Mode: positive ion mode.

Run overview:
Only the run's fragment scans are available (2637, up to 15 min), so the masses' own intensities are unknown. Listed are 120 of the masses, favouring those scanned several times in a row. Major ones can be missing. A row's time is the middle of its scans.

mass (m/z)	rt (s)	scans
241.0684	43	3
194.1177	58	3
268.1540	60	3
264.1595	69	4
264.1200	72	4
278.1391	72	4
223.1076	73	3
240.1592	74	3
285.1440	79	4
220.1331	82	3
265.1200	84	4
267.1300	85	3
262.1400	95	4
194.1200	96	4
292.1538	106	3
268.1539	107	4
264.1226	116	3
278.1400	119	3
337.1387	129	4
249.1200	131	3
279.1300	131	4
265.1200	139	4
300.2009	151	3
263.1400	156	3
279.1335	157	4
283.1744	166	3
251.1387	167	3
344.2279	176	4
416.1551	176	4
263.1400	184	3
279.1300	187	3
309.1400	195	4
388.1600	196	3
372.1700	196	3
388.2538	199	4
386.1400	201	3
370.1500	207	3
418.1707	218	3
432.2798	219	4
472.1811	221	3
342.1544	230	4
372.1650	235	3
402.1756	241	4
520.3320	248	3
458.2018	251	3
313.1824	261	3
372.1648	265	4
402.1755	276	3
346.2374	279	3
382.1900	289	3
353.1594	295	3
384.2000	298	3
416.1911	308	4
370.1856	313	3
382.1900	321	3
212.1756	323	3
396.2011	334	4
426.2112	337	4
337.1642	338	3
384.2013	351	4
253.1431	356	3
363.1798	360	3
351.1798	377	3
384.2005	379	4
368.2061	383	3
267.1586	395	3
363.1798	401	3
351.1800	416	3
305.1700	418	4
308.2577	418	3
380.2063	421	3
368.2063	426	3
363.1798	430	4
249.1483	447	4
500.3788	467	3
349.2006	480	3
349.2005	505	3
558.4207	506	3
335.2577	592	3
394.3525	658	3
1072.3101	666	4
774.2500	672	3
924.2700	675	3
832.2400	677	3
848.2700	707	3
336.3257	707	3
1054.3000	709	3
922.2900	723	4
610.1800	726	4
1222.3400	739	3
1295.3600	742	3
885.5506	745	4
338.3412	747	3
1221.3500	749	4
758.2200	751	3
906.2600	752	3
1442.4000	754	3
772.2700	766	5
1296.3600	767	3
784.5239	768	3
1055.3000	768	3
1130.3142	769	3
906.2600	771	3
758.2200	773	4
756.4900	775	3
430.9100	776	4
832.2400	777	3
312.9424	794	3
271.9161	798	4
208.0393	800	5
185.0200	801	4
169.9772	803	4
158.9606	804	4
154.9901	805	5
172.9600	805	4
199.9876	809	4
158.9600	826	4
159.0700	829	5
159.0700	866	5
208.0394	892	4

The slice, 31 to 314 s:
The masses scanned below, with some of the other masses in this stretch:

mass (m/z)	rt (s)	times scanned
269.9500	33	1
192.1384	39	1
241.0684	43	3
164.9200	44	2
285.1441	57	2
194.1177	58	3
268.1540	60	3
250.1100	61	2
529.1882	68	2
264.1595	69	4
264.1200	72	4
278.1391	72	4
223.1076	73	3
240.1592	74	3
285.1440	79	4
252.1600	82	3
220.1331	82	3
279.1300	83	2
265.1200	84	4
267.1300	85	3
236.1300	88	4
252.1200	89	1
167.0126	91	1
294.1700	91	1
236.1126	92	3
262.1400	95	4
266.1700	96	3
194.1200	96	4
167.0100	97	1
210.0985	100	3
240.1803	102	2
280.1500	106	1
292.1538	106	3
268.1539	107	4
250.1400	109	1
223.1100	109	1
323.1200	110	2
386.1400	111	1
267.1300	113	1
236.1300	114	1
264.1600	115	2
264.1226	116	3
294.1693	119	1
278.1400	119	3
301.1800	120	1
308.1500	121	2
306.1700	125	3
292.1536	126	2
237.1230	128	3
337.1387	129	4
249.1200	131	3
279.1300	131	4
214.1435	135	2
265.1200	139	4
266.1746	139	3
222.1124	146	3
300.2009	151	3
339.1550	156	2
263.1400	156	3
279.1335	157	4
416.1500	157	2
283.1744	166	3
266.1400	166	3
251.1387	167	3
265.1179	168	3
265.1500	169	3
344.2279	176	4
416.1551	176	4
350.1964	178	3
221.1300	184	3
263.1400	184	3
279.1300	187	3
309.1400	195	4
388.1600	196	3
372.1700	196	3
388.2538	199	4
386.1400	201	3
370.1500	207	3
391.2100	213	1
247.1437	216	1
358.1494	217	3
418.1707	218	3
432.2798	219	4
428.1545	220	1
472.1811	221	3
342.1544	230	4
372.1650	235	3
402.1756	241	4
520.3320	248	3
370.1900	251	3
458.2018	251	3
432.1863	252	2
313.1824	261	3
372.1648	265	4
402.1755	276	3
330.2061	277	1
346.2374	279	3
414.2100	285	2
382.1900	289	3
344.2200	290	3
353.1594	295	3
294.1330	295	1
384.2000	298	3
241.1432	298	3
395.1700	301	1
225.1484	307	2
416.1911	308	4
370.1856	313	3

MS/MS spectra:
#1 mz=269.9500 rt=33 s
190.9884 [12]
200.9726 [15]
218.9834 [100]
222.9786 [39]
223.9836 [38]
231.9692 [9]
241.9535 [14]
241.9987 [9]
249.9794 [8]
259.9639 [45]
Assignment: Reads as inorganic or metal-containing ion. Confidence 0.65.

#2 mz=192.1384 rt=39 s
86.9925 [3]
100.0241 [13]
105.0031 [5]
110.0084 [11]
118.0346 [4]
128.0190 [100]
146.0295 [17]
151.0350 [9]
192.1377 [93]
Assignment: The ion is C12H18NO+. Some main peaks are unassigned, so the spectrum may be mixed.

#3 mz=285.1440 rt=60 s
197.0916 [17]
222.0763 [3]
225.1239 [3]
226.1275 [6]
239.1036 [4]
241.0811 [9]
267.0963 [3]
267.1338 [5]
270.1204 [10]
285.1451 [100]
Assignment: Ion C13H21N2O5+, likely [M+H]+ of C13H20N2O5; structure open. Confidence 0.95. Class: Carboxylic acids and derivatives.
Assigned peaks:
- 197.0916 C9H13N2O3+ loss of C4H8O2
- 222.0763 C11H12NO4+
- 225.1239 C11H17N2O3+ loss of C2H4O2
- 241.0811 C10H13N2O5+ loss of C3H8
- 267.1338 C13H19N2O4+ loss of H2O
- 270.1204 C12H18N2O5+•
- 285.1451 precursor
Possible structures for C13H20N2O5 [M+H]+ (probability):
- Palythene, CC=CNC1=C(OC)C(=NCC(=O)O)CC(O)(CO)C1 (0.31)
- none of these (0.69)

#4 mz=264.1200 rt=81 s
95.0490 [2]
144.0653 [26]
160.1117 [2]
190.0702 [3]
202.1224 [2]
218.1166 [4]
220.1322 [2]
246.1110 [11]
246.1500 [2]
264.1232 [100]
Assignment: Ion C14H18NO4+, likely [M+H]+ of C14H17NO4; structure open. Confidence 0.75.
Assigned peaks:
- 95.0490 C6H7O+ loss of C8H11NO3
- 144.0653 C6H10NO3+ loss of C8H8O
- 160.1117 C11H14N+ loss of C3H4O4
- 202.1224 C13H16NO+ loss of CH2O3
- 218.1166 C13H16NO2+ loss of CH2O2
- 220.1322 C13H18NO2+ loss of CO2
- 264.1232 precursor
Possible structures for C14H17NO4 [M+H]+ (probability):
- 2-morpholin-4-yl-4-oxo-4-phenylbutanoic acid, O=C(CC(C(=O)O)N1CCOCC1)c1ccccc1 (0.32)
- none of these (0.68)

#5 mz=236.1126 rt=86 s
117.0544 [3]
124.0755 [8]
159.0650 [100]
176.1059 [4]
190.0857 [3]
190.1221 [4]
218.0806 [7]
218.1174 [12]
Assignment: [M+NH4]+ of C9H14O6, probably triacetin, CC(=O)OCC(COC(C)=O)OC(C)=O. Confidence 0.80.
Assigned peaks:
- 159.0650 C7H11O4+ loss of C2H7NO2
Possible structures for C9H14O6 [M+NH4]+ (probability):
- triacetin, CC(=O)OCC(COC(C)=O)OC(C)=O (0.80)
- 1,1-diacetyloxypropan-2-yl acetate, CC(=O)OC(C)C(OC(C)=O)OC(C)=O (0.04)
- none of these (0.16)

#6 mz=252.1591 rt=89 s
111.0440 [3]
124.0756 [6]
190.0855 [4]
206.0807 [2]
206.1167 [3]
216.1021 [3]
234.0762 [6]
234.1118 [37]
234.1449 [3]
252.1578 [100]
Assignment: Best ion formula, uncertain: C14H22NO3+.

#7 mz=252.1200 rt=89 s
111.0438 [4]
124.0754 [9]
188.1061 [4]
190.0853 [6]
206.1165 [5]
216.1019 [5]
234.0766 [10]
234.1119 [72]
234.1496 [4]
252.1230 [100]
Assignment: Best ion formula, uncertain: C13H18NO4+. Confidence 0.80.
Assigned peaks:
- 111.0438 C6H7O2+ loss of C7H11NO2
- 124.0754 C7H10NO+ loss of C6H8O3
- 188.1061 C12H14NO+ loss of CH2O2 + H2O
- 190.0853 C11H12NO2+ loss of C2H6O2
- 206.1165 C12H16NO2+ loss of CH2O2
- 216.1019 C13H14NO2+ loss of 2 H2O
- 234.1119 C13H16NO3+ loss of H2O
- 252.1230 precursor

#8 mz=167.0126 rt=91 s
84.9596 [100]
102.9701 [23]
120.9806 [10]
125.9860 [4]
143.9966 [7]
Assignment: Reads as inorganic or metal-containing ion. Confidence 0.80.

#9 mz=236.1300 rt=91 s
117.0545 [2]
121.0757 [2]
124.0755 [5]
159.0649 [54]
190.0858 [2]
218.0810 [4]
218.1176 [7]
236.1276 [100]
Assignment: Ion C13H18NO3+, likely [M+H]+ of C13H17NO3; structure open.

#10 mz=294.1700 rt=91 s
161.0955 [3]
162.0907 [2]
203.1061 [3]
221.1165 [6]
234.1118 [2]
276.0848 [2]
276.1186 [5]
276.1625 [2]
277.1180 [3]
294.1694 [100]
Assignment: Best ion formula, uncertain: C16H24NO4+. Confidence 0.89.
Assigned peaks:
- 161.0955 C11H13O+ loss of C5H11NO3
- 162.0907 C10H12NO+ loss of C6H12O3
- 203.1061 C13H15O2+ loss of C3H9NO2
- 221.1165 C13H17O3+ loss of C3H7NO
- 234.1118 C13H16NO3+ loss of C3H8O
- 294.1694 precursor

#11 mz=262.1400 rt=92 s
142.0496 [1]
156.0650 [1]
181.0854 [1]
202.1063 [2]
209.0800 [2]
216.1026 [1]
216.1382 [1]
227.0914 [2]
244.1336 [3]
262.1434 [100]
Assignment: By mass alone: 156.0650 C7H10NO3+, 142.0496 C6H8NO3+.

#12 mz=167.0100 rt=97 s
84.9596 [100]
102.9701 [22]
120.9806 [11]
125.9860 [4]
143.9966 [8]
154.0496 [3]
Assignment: Probably not a sample metabolite as such: calcium adduct ion, CaC3H8N2O2Na+. Confidence 0.86.

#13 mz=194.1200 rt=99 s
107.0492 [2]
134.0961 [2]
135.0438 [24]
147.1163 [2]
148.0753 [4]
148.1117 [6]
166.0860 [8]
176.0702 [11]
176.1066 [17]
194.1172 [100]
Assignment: Ion C11H16NO2+, likely [M+H]+ of C11H15NO2; structure open. Confidence 0.82.
Assigned peaks:
- 107.0492 C7H7O+ loss of C4H9NO
- 134.0961 C9H12N+ loss of C2H4O2
- 135.0438 C8H7O2+ loss of C3H9N
- 148.0753 C9H10NO+ loss of C2H6O
- 148.1117 C10H14N+ loss of CH2O2
- 166.0860 C9H12NO2+ loss of C2H4
- 176.1066 C11H14NO+ loss of H2O
- 194.1172 precursor

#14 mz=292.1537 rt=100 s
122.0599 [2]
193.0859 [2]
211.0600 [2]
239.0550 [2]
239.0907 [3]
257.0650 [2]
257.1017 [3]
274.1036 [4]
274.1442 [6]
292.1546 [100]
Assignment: Best ion formula, uncertain: C16H22NO4+. Confidence 0.81.
Assigned peaks:
- 122.0599 C7H8NO+ loss of C9H14O3
- 193.0859 C11H13O3+ loss of C5H9NO
- 274.1442 C16H20NO3+ loss of H2O
- 292.1546 precursor

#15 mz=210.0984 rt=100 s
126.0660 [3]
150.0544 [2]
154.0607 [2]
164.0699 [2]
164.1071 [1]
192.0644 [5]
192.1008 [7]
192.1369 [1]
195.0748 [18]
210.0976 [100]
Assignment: Ion C8H12N5O2+, likely [M+H]+ of C8H11N5O2; structure open. Confidence 0.87. Class: Imidazopyrimidines.
Assigned peaks:
- 126.0660 C5H8N3O+ loss of C3H4N2O
- 154.0607 C6H8N3O2+ loss of C2H4N2
- 164.0699 C7H8N4O+•
- 192.0644 C8H8N4O2+•
- 195.0748 C7H9N5O2+•
- 210.0976 precursor
Possible structures for C8H11N5O2 [M+H]+ (probability):
- 8-Aminocaffeine, Cn1c(=O)c2c(nc(N)n2C)n(C)c1=O (0.07)
- 8-hydroxy-6-imino-1,3,9-trimethylpurin-2-one, Cn1c(=N)c2nc(O)n(C)c2n(C)c1=O (0.05)
- 2-amino-6-methoxy-7,9-dimethylpurin-8-one, COc1nc(N)nc2c1n(C)c(=O)n2C (0.04)
- none of these (0.84)

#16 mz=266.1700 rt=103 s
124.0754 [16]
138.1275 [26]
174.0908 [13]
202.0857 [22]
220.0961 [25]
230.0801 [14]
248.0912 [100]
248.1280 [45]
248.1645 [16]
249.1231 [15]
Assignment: By mass alone: 138.1275 C9H16N+.

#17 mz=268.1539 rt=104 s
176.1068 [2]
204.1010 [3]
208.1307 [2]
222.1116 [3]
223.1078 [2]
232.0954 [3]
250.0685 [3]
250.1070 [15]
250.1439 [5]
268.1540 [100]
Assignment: The ion is C14H22NO4+.

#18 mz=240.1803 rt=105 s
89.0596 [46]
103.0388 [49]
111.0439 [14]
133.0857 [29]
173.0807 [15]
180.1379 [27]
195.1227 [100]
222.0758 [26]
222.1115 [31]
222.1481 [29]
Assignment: Ion C10H26NO5+, likely [M+NH4]+ of C10H22O5; structure open. Confidence 0.78.
Assigned peaks:
- 89.0596 C4H9O2+
- 103.0388 C4H7O3+
- 111.0439 C6H7O2+
- 195.1227 C8H19O5+ loss of C2H7N

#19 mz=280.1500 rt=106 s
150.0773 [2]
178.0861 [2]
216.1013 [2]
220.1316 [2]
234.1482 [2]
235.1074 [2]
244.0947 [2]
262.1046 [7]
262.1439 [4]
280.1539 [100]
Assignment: By mass alone: 150.0773 C6H8N5+.

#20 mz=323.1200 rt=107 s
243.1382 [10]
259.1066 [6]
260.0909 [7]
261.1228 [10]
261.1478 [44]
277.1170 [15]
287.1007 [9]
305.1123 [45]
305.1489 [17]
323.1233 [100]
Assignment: No confident match or formula.

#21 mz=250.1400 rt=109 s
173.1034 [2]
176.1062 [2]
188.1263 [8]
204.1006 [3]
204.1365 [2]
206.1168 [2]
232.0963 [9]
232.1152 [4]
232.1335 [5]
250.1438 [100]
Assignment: No confident match or formula.

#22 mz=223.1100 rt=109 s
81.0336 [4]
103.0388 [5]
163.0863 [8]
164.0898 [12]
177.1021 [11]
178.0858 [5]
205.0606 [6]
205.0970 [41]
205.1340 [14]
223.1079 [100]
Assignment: Ion C11H15N2O3+, likely [M+H]+ of C11H14N2O3; structure open. Confidence 0.82.
Assigned peaks:
- 81.0336 C5H5O+ loss of C6H10N2O2
- 103.0388 C4H7O3+ loss of C7H8N2
- 163.0863 C9H11N2O+ loss of C2H4O2
- 177.1021 C10H13N2O+ loss of CH2O2
- 178.0858 C10H12NO2+ loss of CH3NO
- 205.0970 C11H13N2O2+ loss of H2O
- 223.1079 precursor

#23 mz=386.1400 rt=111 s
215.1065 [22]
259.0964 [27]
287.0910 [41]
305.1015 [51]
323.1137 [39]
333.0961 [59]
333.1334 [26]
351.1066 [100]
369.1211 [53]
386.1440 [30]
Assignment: Probably not a sample metabolite as such: calcium adduct ion, CaC12H30N2O7S+. Confidence 0.68.

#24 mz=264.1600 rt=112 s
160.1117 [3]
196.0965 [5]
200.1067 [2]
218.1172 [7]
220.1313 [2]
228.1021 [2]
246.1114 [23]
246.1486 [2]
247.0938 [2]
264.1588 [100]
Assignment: Best ion formula, uncertain: C15H22NO3+. This scan alone may not settle the call.

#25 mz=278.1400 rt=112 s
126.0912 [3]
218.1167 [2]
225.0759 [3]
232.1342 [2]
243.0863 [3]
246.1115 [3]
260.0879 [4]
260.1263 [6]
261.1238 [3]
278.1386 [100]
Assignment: Losses from the precursor: CH2O2 to 232.1342. By mass alone: 126.0912 C7H12NO+.

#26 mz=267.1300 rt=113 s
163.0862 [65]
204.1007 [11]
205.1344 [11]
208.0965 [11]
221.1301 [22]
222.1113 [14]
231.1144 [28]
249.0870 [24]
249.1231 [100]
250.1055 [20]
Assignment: Probably not a sample metabolite as such: calcium adduct ion, CaC10H27O3S+. Confidence 0.58.

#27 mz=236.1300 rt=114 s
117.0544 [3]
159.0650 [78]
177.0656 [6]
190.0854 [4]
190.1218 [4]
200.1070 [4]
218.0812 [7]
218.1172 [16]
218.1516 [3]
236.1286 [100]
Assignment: Ion C13H18NO3+, likely [M+H]+ of C13H17NO3; structure open.

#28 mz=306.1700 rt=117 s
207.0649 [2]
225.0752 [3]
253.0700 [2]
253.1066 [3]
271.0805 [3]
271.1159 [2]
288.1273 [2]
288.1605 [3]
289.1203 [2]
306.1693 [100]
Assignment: The ion is C17H24NO4+.

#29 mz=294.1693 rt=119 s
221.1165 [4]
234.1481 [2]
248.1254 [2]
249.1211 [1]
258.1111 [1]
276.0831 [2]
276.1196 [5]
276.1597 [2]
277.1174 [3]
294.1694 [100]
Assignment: Best ion formula, uncertain: C16H24NO4+. Confidence 0.89.
Assigned peaks:
- 221.1165 C13H17O3+ loss of C3H7NO
- 234.1481 C14H20NO2+ loss of C2H4O2
- 276.1597 C16H22NO3+ loss of H2O
- 294.1694 precursor

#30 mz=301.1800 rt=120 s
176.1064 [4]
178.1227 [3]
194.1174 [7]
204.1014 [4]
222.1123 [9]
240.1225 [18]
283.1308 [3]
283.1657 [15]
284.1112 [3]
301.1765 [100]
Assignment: No confident match or formula.

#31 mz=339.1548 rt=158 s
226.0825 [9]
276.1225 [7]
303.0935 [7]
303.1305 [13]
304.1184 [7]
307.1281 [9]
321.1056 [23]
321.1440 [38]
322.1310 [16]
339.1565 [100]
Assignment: The ion is C16H23N2O6+. Confidence 0.94.
Assigned peaks:
- 226.0825 C11H14O5+•
- 276.1225 C15H18NO4+ loss of CH5NO2
- 304.1184 C16H18NO5+ loss of H2O + NH3
- 307.1281 C15H19N2O5+ loss of CH4O
- 321.1440 C16H21N2O5+ loss of H2O
- 339.1565 precursor
Possible structures for C16H22N2O6 [M+H]+ (probability):
- Pyriferine b, C=C1CCC(OC)C(=O)C1=C(O)C1(C)NC(=O)CCC(N)C(=O)O1 (0.13)
- none of these (0.87)

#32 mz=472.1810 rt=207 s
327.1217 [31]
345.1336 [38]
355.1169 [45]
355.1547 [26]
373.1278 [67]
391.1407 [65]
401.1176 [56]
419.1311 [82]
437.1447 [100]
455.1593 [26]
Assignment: Ion C21H30NO11+, likely [M+NH4]+ of C21H26O11; structure open. Confidence 0.96.
Assigned peaks:
- 327.1217 C19H19O5+
- 345.1336 C19H21O6+
- 355.1169 C20H19O6+
- 373.1278 C20H21O7+
- 437.1447 C21H25O10+ loss of H2O + NH3

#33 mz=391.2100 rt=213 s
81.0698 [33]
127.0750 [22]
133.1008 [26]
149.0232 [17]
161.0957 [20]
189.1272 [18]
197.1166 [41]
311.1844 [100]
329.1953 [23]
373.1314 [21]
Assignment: By mass alone: 127.0750 C7H11O2+, 81.0698 C6H9+. Ranked ion formulas (unconfirmed): C22H31O6+ 0.29.

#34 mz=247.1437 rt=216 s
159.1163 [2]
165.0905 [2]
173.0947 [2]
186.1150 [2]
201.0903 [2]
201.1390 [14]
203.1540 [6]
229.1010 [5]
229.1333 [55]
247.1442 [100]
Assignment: The ion is C14H19N2O2+. Confidence 1.00.
Assigned peaks:
- 201.0903 C13H13O2+ loss of CH6N2
- 201.1390 C13H17N2+ loss of CH2O2
- 203.1540 C13H19N2+ loss of CO2
- 229.1333 C14H17N2O+ loss of H2O
- 247.1442 precursor

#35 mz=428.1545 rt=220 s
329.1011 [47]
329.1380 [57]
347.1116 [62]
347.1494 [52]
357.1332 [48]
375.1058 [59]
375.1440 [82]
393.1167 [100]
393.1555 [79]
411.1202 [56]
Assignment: Ion C19H26NO10+, likely [M+NH4]+ of C19H22O10; structure open. Confidence 0.91.
Assigned peaks:
- 329.1011 C18H17O6+
- 347.1116 C18H19O7+
- 375.1058 C19H19O8+ loss of 2 H2O + NH3
- 393.1167 C19H21O9+ loss of H2O + NH3

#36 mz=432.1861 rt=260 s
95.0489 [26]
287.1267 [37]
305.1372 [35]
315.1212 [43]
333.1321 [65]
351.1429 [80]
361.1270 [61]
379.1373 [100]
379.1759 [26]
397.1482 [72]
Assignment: Ion C19H30NO10+, likely [M+NH4]+ of C19H26O10; structure open. Confidence 0.96.
Assigned peaks:
- 95.0489 C6H7O+
- 287.1267 C17H19O4+
- 305.1372 C17H21O5+
- 315.1212 C18H19O5+
- 333.1321 C18H21O6+
- 351.1429 C18H23O7+
- 361.1270 C19H21O7+
- 379.1373 C19H23O8+ loss of 2 H2O + NH3
- 397.1482 C19H25O9+ loss of H2O + NH3

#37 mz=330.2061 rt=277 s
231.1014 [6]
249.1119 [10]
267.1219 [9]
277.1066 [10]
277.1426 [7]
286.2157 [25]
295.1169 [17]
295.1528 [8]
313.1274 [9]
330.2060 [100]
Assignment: The ion is C20H28NO3+. Confidence 0.91.
Assigned peaks:
- 231.1014 C14H15O3+ loss of C6H13N
- 286.2157 C19H28NO+ loss of CO2
- 330.2060 precursor

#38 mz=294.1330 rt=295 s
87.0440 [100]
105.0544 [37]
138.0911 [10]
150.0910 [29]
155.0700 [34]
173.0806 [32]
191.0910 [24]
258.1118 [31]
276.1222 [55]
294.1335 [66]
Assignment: Ion C15H20NO5+, likely [M+H]+ of C15H19NO5; structure open. Confidence 0.72.
Assigned peaks:
- 87.0440 C4H7O2+
- 105.0544 C4H9O3+ loss of C11H11NO2
- 138.0911 C8H12NO+ loss of C7H8O4
- 150.0910 C9H12NO+ loss of C6H8O4
- 155.0700 C8H11O3+ loss of C7H9NO2
- 173.0806 C8H13O4+ loss of C7H7NO
- 191.0910 C8H15O5+ loss of C7H5N
- 258.1118 C15H16NO3+ loss of 2 H2O
- 276.1222 C15H18NO4+ loss of H2O
- 294.1335 precursor

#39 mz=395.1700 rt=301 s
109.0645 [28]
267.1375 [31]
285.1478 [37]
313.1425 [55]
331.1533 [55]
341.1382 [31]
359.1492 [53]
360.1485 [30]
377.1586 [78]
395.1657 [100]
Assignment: The ion is C20H27O8+. Confidence 1.00.
Assigned peaks:
- 109.0645 C7H9O+
- 267.1375 C18H19O2+
- 285.1478 C18H21O3+ loss of C2H6O5
- 313.1425 C19H21O4+
- 331.1533 C19H23O5+ loss of CH2O2 + H2O
- 341.1382 C20H21O5+ loss of 3 H2O
- 359.1492 C20H23O6+ loss of 2 H2O
- 377.1586 C20H25O7+ loss of H2O
- 395.1657 precursor

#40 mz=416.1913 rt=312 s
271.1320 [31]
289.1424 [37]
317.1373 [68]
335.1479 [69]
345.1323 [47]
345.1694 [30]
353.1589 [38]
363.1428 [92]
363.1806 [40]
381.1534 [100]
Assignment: Ion C19H30NO9+, likely [M+NH4]+ of C19H26O9; structure open. Confidence 0.95.
Assigned peaks:
- 271.1320 C17H19O3+
- 289.1424 C17H21O4+
- 317.1373 C18H21O5+
- 335.1479 C18H23O6+
- 345.1323 C19H21O6+
- 353.1589 C18H25O7+ loss of CH5NO2
- 363.1428 C19H23O7+ loss of 2 H2O + NH3
- 381.1534 C19H25O8+ loss of H2O + NH3

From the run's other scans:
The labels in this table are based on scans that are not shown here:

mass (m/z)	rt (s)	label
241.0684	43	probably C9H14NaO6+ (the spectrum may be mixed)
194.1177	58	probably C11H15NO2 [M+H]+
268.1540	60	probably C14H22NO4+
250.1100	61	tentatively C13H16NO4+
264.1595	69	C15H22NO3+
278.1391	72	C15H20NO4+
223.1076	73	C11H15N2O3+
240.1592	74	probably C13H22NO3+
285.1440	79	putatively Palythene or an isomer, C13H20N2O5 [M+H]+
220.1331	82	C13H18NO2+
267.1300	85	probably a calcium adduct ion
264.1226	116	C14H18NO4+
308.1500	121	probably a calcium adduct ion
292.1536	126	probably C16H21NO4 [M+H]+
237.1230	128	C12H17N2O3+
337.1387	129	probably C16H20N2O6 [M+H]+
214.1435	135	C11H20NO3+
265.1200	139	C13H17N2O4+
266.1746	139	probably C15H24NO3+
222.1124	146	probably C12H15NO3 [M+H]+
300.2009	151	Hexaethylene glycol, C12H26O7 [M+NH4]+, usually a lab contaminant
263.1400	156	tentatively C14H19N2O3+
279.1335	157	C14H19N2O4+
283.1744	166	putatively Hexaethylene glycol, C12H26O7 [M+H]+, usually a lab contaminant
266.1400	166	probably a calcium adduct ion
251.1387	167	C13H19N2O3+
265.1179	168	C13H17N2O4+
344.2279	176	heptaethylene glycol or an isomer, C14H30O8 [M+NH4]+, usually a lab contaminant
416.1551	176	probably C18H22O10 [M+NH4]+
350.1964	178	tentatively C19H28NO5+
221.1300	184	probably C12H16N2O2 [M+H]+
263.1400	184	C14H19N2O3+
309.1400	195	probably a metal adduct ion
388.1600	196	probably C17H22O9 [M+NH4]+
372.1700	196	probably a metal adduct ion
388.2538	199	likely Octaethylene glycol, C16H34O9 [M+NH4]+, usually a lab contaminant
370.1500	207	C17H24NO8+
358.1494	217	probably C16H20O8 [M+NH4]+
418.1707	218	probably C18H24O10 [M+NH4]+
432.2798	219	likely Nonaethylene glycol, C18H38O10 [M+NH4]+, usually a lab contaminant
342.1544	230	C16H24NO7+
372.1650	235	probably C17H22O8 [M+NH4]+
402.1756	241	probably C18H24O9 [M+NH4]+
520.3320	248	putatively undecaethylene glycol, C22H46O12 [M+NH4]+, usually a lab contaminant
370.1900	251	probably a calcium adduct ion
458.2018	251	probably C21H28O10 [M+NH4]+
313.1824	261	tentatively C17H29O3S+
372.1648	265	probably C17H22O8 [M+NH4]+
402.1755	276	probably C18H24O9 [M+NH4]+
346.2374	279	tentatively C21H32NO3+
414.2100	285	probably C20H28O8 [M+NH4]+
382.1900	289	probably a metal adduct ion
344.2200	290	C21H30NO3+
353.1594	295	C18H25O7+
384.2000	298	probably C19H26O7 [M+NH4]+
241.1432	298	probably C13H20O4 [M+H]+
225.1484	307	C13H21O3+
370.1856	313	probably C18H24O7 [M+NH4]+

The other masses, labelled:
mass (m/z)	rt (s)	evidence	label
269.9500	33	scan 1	probably an inorganic or metal-containing ion
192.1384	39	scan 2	probably C12H18NO+ (the spectrum may be mixed)
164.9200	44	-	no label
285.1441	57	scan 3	probably C13H20N2O5 [M+H]+
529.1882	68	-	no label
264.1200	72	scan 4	probably C14H17NO4 [M+H]+
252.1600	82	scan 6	tentatively C14H22NO3+
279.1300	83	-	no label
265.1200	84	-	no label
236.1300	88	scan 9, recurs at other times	probably C13H17NO3 [M+H]+ (perhaps background, or a peak's tail)
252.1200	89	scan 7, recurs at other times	tentatively C13H18NO4+ (perhaps background, or a peak's tail)
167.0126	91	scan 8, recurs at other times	probably an inorganic or metal-containing ion (perhaps background, or a peak's tail)
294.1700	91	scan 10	tentatively C16H24NO4+
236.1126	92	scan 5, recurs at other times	likely triacetin, C9H14O6 [M+NH4]+ (perhaps background, or a peak's tail)
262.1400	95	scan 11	no label
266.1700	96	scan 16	no label
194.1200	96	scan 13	probably C11H15NO2 [M+H]+
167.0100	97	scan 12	probably a calcium adduct ion
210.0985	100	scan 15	probably C8H11N5O2 [M+H]+
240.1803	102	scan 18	probably C10H22O5 [M+NH4]+
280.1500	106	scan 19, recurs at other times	no label (perhaps background, or a peak's tail)
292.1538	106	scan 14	tentatively C16H22NO4+
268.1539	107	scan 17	probably C14H22NO4+
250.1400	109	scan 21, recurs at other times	no label (perhaps background, or a peak's tail)
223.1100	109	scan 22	probably C11H14N2O3 [M+H]+
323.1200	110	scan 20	no label
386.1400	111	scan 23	probably a calcium adduct ion
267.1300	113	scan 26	probably a calcium adduct ion
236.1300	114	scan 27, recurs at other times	probably C13H17NO3 [M+H]+ (perhaps background, or a peak's tail)
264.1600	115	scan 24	tentatively C15H22NO3+
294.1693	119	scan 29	tentatively C16H24NO4+
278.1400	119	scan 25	no label
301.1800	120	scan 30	no label
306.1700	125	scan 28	probably C17H24NO4+
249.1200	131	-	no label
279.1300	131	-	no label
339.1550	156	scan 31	C16H23N2O6+
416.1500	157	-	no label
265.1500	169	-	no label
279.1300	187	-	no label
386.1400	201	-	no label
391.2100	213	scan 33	no label
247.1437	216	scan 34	C14H19N2O2+
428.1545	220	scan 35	probably C19H22O10 [M+NH4]+
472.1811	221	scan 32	probably C21H26O11 [M+NH4]+
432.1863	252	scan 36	probably C19H26O10 [M+NH4]+
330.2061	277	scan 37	C20H28NO3+
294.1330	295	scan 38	probably C15H19NO5 [M+H]+
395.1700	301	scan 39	C20H27O8+
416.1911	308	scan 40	probably C19H26O9 [M+NH4]+